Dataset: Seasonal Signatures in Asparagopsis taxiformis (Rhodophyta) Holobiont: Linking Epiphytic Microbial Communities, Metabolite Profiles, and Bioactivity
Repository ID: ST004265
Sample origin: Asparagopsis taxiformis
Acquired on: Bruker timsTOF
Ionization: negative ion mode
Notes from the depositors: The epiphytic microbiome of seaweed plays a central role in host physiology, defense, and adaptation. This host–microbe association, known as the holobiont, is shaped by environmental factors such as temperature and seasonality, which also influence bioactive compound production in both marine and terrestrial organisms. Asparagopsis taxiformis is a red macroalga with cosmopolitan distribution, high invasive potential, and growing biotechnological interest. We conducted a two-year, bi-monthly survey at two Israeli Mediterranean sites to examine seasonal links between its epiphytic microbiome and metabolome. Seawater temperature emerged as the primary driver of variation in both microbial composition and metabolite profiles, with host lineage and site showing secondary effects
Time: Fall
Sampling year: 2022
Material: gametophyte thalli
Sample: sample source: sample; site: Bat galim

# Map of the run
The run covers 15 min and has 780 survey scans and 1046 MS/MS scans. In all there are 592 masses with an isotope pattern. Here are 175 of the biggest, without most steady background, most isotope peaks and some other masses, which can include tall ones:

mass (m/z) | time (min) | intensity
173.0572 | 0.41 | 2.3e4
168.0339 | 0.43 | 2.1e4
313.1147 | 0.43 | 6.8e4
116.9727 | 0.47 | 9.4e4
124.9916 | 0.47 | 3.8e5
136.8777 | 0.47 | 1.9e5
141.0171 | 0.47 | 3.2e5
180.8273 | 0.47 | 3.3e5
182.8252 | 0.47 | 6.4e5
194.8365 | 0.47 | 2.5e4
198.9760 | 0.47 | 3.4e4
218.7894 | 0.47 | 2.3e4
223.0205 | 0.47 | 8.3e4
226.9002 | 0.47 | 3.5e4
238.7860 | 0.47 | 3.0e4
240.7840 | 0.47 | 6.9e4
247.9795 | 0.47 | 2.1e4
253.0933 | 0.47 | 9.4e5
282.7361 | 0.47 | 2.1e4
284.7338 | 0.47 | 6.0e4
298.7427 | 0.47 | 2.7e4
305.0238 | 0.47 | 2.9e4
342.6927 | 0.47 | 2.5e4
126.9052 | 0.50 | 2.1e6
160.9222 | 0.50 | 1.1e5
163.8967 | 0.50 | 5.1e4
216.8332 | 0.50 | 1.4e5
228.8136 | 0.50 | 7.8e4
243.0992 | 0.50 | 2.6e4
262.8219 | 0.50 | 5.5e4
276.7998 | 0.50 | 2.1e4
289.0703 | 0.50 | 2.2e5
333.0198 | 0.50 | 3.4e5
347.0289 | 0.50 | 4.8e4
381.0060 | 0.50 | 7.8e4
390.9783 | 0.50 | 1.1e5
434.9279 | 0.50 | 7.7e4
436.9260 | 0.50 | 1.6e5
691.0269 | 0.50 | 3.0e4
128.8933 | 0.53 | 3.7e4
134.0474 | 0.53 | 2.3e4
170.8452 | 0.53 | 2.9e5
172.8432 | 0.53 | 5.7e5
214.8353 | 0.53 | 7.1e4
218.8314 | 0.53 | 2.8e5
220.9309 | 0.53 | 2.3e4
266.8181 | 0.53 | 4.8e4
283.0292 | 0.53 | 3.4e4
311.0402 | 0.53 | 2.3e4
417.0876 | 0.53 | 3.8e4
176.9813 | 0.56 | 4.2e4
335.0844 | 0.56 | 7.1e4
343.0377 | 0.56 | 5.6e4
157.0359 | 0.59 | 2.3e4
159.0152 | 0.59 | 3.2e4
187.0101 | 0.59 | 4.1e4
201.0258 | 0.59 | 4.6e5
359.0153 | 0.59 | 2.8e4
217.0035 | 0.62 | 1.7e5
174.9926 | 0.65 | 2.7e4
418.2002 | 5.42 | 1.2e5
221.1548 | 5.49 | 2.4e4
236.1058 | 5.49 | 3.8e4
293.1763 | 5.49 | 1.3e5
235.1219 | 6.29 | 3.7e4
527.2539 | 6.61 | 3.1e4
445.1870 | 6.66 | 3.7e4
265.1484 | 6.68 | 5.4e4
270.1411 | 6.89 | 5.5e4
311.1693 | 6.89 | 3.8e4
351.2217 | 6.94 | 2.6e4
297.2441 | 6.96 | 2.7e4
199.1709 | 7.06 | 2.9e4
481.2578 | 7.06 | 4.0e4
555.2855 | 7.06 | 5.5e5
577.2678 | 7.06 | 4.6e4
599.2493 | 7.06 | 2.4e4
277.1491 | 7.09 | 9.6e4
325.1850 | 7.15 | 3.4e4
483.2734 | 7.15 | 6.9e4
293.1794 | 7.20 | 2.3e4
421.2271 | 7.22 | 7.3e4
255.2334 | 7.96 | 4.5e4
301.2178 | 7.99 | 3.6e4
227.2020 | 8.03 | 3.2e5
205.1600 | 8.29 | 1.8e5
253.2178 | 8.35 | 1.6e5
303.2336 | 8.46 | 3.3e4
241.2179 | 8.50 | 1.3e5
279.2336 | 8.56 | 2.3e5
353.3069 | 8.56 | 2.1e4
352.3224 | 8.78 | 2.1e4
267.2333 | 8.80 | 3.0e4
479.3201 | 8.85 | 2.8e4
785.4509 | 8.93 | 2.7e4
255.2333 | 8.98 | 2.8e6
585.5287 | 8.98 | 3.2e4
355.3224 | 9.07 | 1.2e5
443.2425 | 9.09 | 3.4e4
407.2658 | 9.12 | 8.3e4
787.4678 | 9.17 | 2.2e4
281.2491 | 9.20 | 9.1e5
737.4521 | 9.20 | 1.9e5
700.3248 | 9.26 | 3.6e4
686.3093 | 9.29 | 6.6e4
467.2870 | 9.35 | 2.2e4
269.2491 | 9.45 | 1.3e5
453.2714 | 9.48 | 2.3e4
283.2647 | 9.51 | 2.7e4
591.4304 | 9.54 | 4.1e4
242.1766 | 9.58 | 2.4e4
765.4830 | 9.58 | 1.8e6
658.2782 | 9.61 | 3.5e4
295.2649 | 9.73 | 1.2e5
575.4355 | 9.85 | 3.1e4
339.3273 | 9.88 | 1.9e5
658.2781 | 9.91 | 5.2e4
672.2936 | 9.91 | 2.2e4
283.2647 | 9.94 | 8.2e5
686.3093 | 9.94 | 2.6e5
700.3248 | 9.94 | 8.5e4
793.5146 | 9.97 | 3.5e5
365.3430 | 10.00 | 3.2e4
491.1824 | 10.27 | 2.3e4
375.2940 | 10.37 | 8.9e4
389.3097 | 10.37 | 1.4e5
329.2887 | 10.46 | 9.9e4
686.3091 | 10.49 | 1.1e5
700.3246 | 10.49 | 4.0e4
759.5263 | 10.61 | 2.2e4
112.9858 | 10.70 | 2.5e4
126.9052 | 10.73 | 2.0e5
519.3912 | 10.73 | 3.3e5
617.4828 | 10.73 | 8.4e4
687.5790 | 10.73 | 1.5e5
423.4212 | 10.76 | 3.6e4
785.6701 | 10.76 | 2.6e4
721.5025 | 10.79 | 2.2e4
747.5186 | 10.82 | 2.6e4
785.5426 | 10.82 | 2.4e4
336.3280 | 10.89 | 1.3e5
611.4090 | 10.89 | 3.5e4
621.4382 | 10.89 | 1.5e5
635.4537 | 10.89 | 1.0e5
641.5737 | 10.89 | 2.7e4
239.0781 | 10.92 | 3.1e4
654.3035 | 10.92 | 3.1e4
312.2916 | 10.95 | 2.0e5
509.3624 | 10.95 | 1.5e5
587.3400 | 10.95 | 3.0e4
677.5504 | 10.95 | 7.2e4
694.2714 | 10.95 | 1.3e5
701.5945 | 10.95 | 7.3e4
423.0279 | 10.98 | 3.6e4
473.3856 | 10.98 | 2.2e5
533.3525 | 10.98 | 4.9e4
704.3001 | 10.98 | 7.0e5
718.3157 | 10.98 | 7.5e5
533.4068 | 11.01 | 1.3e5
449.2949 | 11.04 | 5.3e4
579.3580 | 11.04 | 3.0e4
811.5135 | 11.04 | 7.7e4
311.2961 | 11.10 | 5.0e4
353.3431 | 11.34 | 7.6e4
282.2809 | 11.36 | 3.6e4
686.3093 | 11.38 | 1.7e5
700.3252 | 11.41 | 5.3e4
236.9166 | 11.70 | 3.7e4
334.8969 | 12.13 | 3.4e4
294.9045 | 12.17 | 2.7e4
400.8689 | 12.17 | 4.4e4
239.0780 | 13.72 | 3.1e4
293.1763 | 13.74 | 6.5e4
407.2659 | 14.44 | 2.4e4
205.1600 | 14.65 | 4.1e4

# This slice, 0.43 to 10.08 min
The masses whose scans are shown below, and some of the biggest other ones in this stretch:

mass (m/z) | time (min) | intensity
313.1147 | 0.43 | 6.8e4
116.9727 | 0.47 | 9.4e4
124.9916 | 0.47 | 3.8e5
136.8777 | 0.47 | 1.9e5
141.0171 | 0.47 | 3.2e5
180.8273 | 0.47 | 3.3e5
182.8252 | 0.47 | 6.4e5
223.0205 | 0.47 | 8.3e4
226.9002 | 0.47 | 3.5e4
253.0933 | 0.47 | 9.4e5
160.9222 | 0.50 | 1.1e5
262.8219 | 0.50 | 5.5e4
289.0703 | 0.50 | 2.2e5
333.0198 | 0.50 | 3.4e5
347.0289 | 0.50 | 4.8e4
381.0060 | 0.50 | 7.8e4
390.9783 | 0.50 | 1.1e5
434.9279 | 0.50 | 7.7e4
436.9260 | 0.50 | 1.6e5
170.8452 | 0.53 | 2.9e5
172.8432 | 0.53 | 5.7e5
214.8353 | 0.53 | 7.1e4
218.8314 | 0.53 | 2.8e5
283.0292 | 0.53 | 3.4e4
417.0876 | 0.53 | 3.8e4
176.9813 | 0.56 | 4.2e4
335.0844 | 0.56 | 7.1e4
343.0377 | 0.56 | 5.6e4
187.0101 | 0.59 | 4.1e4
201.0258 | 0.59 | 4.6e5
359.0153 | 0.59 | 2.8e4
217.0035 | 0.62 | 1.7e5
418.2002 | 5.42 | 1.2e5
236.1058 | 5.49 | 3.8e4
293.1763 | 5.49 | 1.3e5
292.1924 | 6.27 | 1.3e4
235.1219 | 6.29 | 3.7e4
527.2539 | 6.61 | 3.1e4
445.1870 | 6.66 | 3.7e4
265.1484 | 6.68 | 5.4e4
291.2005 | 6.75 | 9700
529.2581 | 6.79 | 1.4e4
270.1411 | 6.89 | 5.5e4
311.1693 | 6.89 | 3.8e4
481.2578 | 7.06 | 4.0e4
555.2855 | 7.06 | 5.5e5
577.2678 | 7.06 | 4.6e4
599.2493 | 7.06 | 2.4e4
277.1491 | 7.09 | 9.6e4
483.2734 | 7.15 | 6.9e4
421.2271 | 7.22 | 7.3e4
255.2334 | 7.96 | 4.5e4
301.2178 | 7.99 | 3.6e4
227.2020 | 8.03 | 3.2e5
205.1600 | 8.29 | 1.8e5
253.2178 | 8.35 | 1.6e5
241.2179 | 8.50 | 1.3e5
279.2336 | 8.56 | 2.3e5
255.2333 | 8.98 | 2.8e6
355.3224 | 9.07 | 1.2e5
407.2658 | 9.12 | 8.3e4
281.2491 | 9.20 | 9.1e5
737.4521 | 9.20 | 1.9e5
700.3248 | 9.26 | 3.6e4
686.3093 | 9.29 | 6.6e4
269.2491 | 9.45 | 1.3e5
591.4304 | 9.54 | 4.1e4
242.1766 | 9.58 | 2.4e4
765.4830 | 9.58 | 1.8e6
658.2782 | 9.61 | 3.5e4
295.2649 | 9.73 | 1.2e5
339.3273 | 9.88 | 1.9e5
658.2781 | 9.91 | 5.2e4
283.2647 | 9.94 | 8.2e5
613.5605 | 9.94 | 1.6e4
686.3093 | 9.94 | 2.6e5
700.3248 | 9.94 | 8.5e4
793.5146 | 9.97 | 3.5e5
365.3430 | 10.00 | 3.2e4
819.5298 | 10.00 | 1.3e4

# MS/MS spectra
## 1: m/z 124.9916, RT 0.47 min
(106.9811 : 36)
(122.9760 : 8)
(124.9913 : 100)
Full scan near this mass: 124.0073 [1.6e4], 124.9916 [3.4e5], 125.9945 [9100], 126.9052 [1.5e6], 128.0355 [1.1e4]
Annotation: Likely formula C2H6O4S ([M-H]-, ion C2H5O4S-). Confidence 0.98.
Possible structures for C2H6O4S [M-H]- (probability): Isethionic acid, O=S(=O)(O)CCO, p=50% | 1-hydroxyethane-1-sulfonic acid, CC(O)S(=O)(=O)O, p=5% | none of these, p=45%
Peak assignments: 124.9913 = precursor | 106.9811 = C2H3O3S- loss of H2O

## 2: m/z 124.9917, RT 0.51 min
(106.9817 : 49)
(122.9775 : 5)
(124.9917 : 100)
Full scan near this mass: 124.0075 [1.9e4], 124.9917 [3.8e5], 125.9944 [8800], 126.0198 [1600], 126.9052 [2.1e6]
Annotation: Likely formula C2H6O4S ([M-H]-, ion C2H5O4S-). Confidence 0.98.
Possible structures for C2H6O4S [M-H]- (probability): Isethionic acid, O=S(=O)(O)CCO, p=50% | 1-hydroxyethane-1-sulfonic acid, CC(O)S(=O)(=O)O, p=5% | none of these, p=45%
Peak assignments: 124.9917 = precursor | 106.9817 = C2H3O3S- loss of H2O

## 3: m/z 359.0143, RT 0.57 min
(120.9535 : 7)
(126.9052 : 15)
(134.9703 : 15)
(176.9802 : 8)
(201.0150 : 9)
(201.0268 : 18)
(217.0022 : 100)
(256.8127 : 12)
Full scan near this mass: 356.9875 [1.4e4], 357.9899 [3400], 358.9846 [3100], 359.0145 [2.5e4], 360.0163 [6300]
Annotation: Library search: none. Candidate ion formulas, none certain: C9H16N2O7PS2- 0.09.

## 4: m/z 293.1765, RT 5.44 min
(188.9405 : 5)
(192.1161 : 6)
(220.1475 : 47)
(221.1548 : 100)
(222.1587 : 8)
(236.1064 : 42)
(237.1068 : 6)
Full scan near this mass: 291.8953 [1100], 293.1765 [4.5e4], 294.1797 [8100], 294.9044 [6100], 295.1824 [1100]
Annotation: Composition C17H25O4-; not identified further. Confidence 1.00. Class: Prenol lipids.
Peak assignments: 236.1064 = C13H16O4-• | 221.1548 = C14H21O2- loss of C3H4O2 | 220.1475 = C14H20O2-•

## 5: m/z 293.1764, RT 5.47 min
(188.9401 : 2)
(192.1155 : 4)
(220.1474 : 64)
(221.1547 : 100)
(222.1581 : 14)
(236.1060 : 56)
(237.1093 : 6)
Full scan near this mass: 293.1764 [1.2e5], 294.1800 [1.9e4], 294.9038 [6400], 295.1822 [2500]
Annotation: Composition C17H25O4-; not identified further. Confidence 1.00.
Peak assignments: 236.1060 = C13H16O4-• | 221.1547 = C14H21O2- loss of C3H4O2 | 220.1474 = C14H20O2-•

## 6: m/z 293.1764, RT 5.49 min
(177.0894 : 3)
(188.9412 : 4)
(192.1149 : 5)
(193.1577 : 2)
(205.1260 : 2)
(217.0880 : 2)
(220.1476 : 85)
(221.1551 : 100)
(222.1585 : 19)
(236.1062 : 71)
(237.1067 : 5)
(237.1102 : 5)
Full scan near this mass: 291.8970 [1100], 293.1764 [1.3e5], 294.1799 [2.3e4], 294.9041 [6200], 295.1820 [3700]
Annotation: Composition C17H25O4-; not identified further. Confidence 1.00.
Peak assignments: 236.1062 = C13H16O4-• | 221.1551 = C14H21O2- loss of C3H4O2 | 220.1476 = C14H20O2-•

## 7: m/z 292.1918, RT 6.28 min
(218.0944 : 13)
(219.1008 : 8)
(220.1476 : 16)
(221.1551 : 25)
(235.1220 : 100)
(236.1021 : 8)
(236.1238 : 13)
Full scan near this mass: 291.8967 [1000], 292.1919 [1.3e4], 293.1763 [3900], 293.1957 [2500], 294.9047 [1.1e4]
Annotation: Likely formula C17H27NO3 ([M-H]-, ion C17H26NO3-). Confidence 0.98.
Peak assignments: 235.1220 = C13H17NO3-• | 221.1551 = C14H21O2- loss of C3H5NO | 220.1476 = C14H20O2-• | 218.0944 = C13H14O3-•

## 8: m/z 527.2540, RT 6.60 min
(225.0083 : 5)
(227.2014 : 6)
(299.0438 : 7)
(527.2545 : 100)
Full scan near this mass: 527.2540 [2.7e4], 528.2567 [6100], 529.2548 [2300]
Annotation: Composition C23H43O11S-; not identified further. Confidence 0.98. Class: Glycerolipids.
Peak assignments: 527.2545 = precursor | 299.0438 = C9H15O9S- | 227.2014 = C14H27O2- | 225.0083 = C6H9O7S-

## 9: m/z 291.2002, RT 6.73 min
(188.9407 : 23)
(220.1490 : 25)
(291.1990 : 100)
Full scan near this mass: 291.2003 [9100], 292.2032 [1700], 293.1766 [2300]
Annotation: Ion formula probably C15H31O3S-. Another ion of the same compound would help confirm this.

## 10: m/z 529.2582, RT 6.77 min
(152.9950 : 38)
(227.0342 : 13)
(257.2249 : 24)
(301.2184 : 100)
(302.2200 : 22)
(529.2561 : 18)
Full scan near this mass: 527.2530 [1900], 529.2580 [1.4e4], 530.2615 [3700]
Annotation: Probably LPG 20:5, C26H43O9P, as [M-H]-. This scan alone may not settle the call. Confidence 0.76.
Peak assignments: 529.2561 = precursor | 301.2184 = C20H29O2- | 227.0342 = C13H7O4- | 152.9950 = C3H6O5P-

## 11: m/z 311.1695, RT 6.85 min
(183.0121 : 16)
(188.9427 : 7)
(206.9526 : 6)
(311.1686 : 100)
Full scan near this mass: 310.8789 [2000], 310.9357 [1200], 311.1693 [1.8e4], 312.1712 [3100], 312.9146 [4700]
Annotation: Likely formula C17H28O3S ([M-H]-, ion C17H27O3S-). Confidence 0.93. Class: Benzene and substituted derivatives.
Possible structures for C17H28O3S [M-H]- (probability): 4-undecan-3-ylbenzenesulfonic acid, CCCCCCCCC(CC)c1ccc(S(=O)(=O)O)cc1, p=11% | 4-undecylbenzenesulfonic acid, CCCCCCCCCCCc1ccc(S(=O)(=O)O)cc1, p=9% | 4-undecan-2-ylbenzenesulfonic acid, CCCCCCCCCC(C)c1ccc(S(=O)(=O)O)cc1, p=5% | C11-LAS, CCCCCCC(CCCC)c1ccc(S(=O)(=O)O)cc1, p=4% | none of these, p=71%
Peak assignments: 311.1686 = precursor | 183.0121 = C8H7O3S-

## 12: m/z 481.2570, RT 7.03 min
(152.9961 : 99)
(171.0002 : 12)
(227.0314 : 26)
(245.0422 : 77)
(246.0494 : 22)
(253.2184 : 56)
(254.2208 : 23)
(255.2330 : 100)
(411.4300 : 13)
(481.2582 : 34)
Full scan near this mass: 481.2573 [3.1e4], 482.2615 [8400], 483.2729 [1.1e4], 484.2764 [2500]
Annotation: Lipid: LPG 16:1 (C22H43O9P, [M-H]-). Double-bond position and branching are not determined.
Peak assignments: 481.2582 = precursor | 255.2330 = C16H31O2- | 253.2184 = C16H29O2- | 152.9961 = C3H6O5P-

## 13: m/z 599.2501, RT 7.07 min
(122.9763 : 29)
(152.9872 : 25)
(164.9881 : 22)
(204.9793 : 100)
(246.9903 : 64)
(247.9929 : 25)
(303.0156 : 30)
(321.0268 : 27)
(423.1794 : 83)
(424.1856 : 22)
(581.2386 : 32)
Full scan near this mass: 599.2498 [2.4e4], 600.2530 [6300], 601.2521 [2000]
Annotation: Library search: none. Candidate ion formulas, none certain: C27H44N4O5PS2- 0.31. Losses from the precursor: H2O to 581.2386.

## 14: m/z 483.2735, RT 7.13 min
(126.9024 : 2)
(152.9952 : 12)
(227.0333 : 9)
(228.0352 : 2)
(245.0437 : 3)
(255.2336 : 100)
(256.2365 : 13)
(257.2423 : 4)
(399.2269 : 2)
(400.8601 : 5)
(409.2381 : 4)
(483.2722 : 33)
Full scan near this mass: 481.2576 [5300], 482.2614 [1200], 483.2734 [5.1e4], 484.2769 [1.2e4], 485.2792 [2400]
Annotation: Level 3: LPG 16:0 | C22H45O9P | [M-H]-.
Peak assignments: 483.2722 = precursor | 255.2336 = C16H31O2- | 227.0333 = C6H12O7P- | 152.9952 = C3H6O5P-

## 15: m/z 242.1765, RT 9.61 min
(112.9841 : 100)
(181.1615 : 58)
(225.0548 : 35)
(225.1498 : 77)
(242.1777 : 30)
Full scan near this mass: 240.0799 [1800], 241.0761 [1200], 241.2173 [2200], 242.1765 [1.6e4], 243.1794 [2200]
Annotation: Composition C13H24NO3-; not identified further.

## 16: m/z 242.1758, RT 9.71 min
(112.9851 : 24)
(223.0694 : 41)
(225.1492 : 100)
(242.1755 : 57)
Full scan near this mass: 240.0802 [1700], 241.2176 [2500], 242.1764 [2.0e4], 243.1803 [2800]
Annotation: Ion formula probably C13H24NO3-. Confidence 0.89.
Peak assignments: 242.1755 = precursor | 225.1492 = C13H21O3- loss of NH3

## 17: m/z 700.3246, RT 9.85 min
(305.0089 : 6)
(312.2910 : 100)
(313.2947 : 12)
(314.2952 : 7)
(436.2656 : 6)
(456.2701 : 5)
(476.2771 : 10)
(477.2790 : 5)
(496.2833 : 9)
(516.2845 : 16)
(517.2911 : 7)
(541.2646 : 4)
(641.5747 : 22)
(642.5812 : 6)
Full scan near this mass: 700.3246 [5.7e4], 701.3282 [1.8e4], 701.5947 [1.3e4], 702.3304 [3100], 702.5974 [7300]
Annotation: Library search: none. Candidate ion formulas, none certain: C39H46N3O9- 0.21.

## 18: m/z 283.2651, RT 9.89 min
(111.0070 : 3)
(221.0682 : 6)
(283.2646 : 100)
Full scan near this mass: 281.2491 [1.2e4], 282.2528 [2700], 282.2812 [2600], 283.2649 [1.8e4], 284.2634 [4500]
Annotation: Composition C18H35O2-; not identified further. This scan alone may not settle the call.

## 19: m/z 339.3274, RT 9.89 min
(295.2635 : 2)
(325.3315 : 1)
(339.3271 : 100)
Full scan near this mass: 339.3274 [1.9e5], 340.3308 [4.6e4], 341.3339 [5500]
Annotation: Likely formula C22H44O2 ([M-H]-, ion C22H43O2-). This scan alone may not settle the call. Confidence 0.78.
Possible structures for C22H44O2 [M-H]- (probability): behenic-acid, CCCCCCCCCCCCCCCCCCCCCC(=O)O, p=39% | none of these, p=61%
Peak assignments: 339.3271 = precursor | 295.2635 = C19H35O2- loss of C3H8

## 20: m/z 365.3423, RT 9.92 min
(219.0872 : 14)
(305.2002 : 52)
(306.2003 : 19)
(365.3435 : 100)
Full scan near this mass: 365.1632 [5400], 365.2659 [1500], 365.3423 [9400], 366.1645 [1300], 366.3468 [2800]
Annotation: Composition C24H45O2-; not identified further. This scan alone may not settle the call.

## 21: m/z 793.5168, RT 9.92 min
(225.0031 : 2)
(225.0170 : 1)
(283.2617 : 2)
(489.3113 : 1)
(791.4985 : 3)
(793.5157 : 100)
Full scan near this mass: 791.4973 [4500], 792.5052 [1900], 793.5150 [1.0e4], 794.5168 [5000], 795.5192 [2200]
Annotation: Composition C41H77O12S-; not identified further. This scan alone may not settle the call.

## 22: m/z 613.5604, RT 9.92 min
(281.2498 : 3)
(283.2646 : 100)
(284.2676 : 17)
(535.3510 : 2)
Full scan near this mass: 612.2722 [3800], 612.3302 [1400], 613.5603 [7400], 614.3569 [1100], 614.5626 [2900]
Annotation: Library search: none. Candidate ion formulas, none certain: C38H77O3S- 0.11.

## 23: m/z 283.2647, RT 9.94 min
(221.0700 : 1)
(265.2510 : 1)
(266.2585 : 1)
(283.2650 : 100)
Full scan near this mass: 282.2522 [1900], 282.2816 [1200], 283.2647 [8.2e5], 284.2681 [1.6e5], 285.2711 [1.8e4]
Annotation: Composition C18H35O2-; not identified further. This scan alone may not settle the call.

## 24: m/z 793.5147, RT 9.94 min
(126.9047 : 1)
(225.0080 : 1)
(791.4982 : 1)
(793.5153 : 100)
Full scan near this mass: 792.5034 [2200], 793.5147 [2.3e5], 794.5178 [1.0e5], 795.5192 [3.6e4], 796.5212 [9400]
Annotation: Ion formula probably C41H77O12S-. This scan alone may not settle the call.

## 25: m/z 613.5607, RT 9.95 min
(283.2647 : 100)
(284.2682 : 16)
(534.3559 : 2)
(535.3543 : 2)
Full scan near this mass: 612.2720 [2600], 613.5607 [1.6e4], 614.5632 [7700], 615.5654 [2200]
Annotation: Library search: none. Candidate ion formulas, none certain: C38H77O3S- 0.09.

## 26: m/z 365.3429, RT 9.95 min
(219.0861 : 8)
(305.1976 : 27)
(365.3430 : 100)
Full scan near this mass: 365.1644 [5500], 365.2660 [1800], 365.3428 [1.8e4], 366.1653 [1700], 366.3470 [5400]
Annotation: Composition C24H45O2-; not identified further. This scan alone may not settle the call.

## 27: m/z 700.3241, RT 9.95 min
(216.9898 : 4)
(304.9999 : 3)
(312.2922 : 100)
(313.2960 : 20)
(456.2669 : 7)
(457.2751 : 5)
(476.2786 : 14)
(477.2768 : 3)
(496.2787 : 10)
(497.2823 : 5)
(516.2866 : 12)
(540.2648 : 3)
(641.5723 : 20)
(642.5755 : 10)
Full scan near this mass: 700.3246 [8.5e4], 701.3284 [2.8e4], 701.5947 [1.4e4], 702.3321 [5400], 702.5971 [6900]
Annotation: Best formula C37H44FN7O6 as [M-H]-; not identified further.

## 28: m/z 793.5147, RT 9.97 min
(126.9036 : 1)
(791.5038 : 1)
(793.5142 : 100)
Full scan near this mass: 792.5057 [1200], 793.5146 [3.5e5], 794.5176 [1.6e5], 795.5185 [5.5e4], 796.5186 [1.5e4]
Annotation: Ion formula probably C41H77O12S-. This scan alone may not settle the call.

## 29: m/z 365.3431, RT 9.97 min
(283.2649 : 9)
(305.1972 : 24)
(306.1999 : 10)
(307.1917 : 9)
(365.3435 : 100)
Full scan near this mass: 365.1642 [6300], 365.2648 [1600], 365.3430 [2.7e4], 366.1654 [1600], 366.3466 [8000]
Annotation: Ion formula probably C24H45O2-.

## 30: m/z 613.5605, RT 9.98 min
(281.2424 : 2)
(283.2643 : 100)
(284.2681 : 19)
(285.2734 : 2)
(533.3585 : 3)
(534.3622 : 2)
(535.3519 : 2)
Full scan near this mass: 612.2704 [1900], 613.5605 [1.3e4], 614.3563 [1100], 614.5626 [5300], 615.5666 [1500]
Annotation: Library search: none. Candidate ion formulas, none certain: C38H77O3S- 0.10.

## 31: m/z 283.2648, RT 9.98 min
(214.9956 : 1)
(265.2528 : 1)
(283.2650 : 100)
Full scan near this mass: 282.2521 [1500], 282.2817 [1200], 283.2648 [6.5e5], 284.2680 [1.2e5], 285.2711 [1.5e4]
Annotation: Composition C18H35O2-; not identified further. Confidence 0.95. Class: Fatty Acyls. This scan alone may not settle the call.
Peak assignments: 283.2650 = precursor | 265.2528 = C18H33O- loss of H2O

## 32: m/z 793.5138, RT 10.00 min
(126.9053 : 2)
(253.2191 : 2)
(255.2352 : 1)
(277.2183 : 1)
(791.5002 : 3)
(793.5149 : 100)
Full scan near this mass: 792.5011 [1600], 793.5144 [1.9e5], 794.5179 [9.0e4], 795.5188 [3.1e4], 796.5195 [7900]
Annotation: Ion formula probably C41H77O12S-. This scan alone may not settle the call.

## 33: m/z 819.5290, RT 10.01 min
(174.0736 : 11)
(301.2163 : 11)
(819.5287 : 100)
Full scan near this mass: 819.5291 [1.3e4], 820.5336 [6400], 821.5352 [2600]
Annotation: Likely formula C43H80O12S ([M-H]-, ion C43H79O12S-). This scan alone may not settle the call. Confidence 0.76.
Possible structures for C43H80O12S [M-H]- (probability): CCCCCCC=CCC=CCCCCCCCCOCC(COC1OC(CO)C(O)C(OS(=O)(=O)O)C1O)OC(=O)CCCCCCCCCCCCCC, p=20% | CCCC=CCC=CCCCCCCCCOCC(COC1OC(CO)C(O)C(OS(=O)(=O)O)C1O)OC(=O)CCCCCCCCCCCCCCCCC, p=6% | CCCCCC=CCC=CCCCCCCCCCCCCOCC(COC1OC(CO)C(O)C(OS(=O)(=O)O)C1O)OC(=O)CCCCCCCCCCC, p=3% | CCCCCC=CCC=CCCCCCCCCCCOCC(COC1OC(CO)C(O)C(OS(=O)(=O)O)C1O)OC(=O)CCCCCCCCCCCCC, p=3% | none of these, p=68%
Peak assignments: 819.5287 = precursor | 301.2163 = C20H29O2-

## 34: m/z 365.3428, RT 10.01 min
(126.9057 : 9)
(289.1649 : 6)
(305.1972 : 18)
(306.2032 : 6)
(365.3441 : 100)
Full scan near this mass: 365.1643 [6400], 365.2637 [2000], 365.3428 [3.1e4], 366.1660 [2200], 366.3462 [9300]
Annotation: Composition C24H45O2-; not identified further. This scan alone may not settle the call.

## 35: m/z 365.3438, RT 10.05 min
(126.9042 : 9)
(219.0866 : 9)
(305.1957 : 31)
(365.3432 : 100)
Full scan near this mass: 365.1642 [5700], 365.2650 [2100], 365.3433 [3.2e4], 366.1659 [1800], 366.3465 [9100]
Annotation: Ion formula probably C24H45O2-.

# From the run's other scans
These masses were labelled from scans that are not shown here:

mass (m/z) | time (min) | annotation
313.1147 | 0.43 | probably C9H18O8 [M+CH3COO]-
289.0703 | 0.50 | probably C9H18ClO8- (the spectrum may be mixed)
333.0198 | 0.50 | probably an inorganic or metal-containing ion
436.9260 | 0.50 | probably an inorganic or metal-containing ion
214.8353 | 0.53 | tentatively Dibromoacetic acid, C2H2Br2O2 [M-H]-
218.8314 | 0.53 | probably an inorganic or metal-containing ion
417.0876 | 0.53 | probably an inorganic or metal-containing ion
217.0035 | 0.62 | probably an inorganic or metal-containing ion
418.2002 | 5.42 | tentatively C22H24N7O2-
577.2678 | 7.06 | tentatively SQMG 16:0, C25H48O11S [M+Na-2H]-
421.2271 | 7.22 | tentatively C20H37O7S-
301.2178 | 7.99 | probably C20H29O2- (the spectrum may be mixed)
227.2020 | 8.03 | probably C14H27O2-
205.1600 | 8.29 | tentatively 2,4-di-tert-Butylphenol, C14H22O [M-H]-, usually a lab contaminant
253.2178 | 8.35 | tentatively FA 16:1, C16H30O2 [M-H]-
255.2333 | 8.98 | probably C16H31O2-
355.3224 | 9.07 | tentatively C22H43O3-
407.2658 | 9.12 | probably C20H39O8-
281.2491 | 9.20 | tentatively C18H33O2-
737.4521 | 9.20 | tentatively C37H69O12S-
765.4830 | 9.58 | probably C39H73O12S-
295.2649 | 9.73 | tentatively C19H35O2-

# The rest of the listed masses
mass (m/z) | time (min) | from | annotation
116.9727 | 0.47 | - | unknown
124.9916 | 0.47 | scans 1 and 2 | probably C2H6O4S [M-H]-
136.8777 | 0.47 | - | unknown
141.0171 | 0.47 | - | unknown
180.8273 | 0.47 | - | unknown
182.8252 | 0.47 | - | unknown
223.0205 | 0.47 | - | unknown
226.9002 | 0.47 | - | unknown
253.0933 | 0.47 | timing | probably [M-H]- of the molecule that gives 313.1147 (C9H18O8)
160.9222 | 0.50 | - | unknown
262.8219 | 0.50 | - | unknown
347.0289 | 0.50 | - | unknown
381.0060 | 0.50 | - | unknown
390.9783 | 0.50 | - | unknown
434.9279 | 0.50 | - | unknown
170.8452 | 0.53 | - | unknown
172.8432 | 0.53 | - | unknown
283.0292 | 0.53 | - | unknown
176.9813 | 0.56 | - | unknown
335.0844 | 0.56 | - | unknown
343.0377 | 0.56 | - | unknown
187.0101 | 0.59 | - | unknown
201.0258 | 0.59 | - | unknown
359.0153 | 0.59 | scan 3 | unknown
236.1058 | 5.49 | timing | probably an in-source fragment of the molecule that gives 293.1763 (C17H25O4-)
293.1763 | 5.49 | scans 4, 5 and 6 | C17H25O4-
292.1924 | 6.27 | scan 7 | probably C17H27NO3 [M-H]-
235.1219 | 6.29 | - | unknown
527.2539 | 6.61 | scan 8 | C23H43O11S-
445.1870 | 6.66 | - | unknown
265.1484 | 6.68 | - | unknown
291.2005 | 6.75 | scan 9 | tentatively C15H31O3S-
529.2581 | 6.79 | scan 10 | likely LPG 20:5, C26H43O9P [M-H]-
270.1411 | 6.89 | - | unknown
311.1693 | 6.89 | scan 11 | probably C17H28O3S [M-H]-
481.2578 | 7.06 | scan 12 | LPG 16:1, C22H43O9P [M-H]-
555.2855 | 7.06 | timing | probably [M-H]- of the molecule that gives 577.2678 (tentatively SQMG 16:0)
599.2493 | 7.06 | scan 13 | unknown
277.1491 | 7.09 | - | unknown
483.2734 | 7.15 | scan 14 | LPG 16:0, C22H45O9P [M-H]-
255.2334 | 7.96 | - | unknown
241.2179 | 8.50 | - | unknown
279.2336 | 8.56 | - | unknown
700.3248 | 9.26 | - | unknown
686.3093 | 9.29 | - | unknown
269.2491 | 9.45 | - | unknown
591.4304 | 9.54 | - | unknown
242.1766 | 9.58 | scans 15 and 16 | probably C13H24NO3-
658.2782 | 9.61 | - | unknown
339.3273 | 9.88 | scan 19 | probably C22H44O2 [M-H]-
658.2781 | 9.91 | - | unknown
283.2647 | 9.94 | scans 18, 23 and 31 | probably C18H35O2-
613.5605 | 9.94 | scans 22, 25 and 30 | unknown
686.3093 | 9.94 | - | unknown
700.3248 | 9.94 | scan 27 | probably C37H44FN7O6 [M-H]-
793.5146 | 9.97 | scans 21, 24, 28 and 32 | probably C41H77O12S-
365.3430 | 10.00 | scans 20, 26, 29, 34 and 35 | probably C24H45O2-
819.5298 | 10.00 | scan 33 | probably C43H80O12S [M-H]-

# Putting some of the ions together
- At 0.43 min, 2 masses probably come from one molecule, C9H18O8: 313.1147 [M+CH3COO]- and 253.0933 [M-H]-.
- At 7.06 min, 2 masses probably come from one molecule, tentatively SQMG 16:0 (C25H48O11S): 577.2678 [M+Na-2H]- and 555.2855 [M-H]-.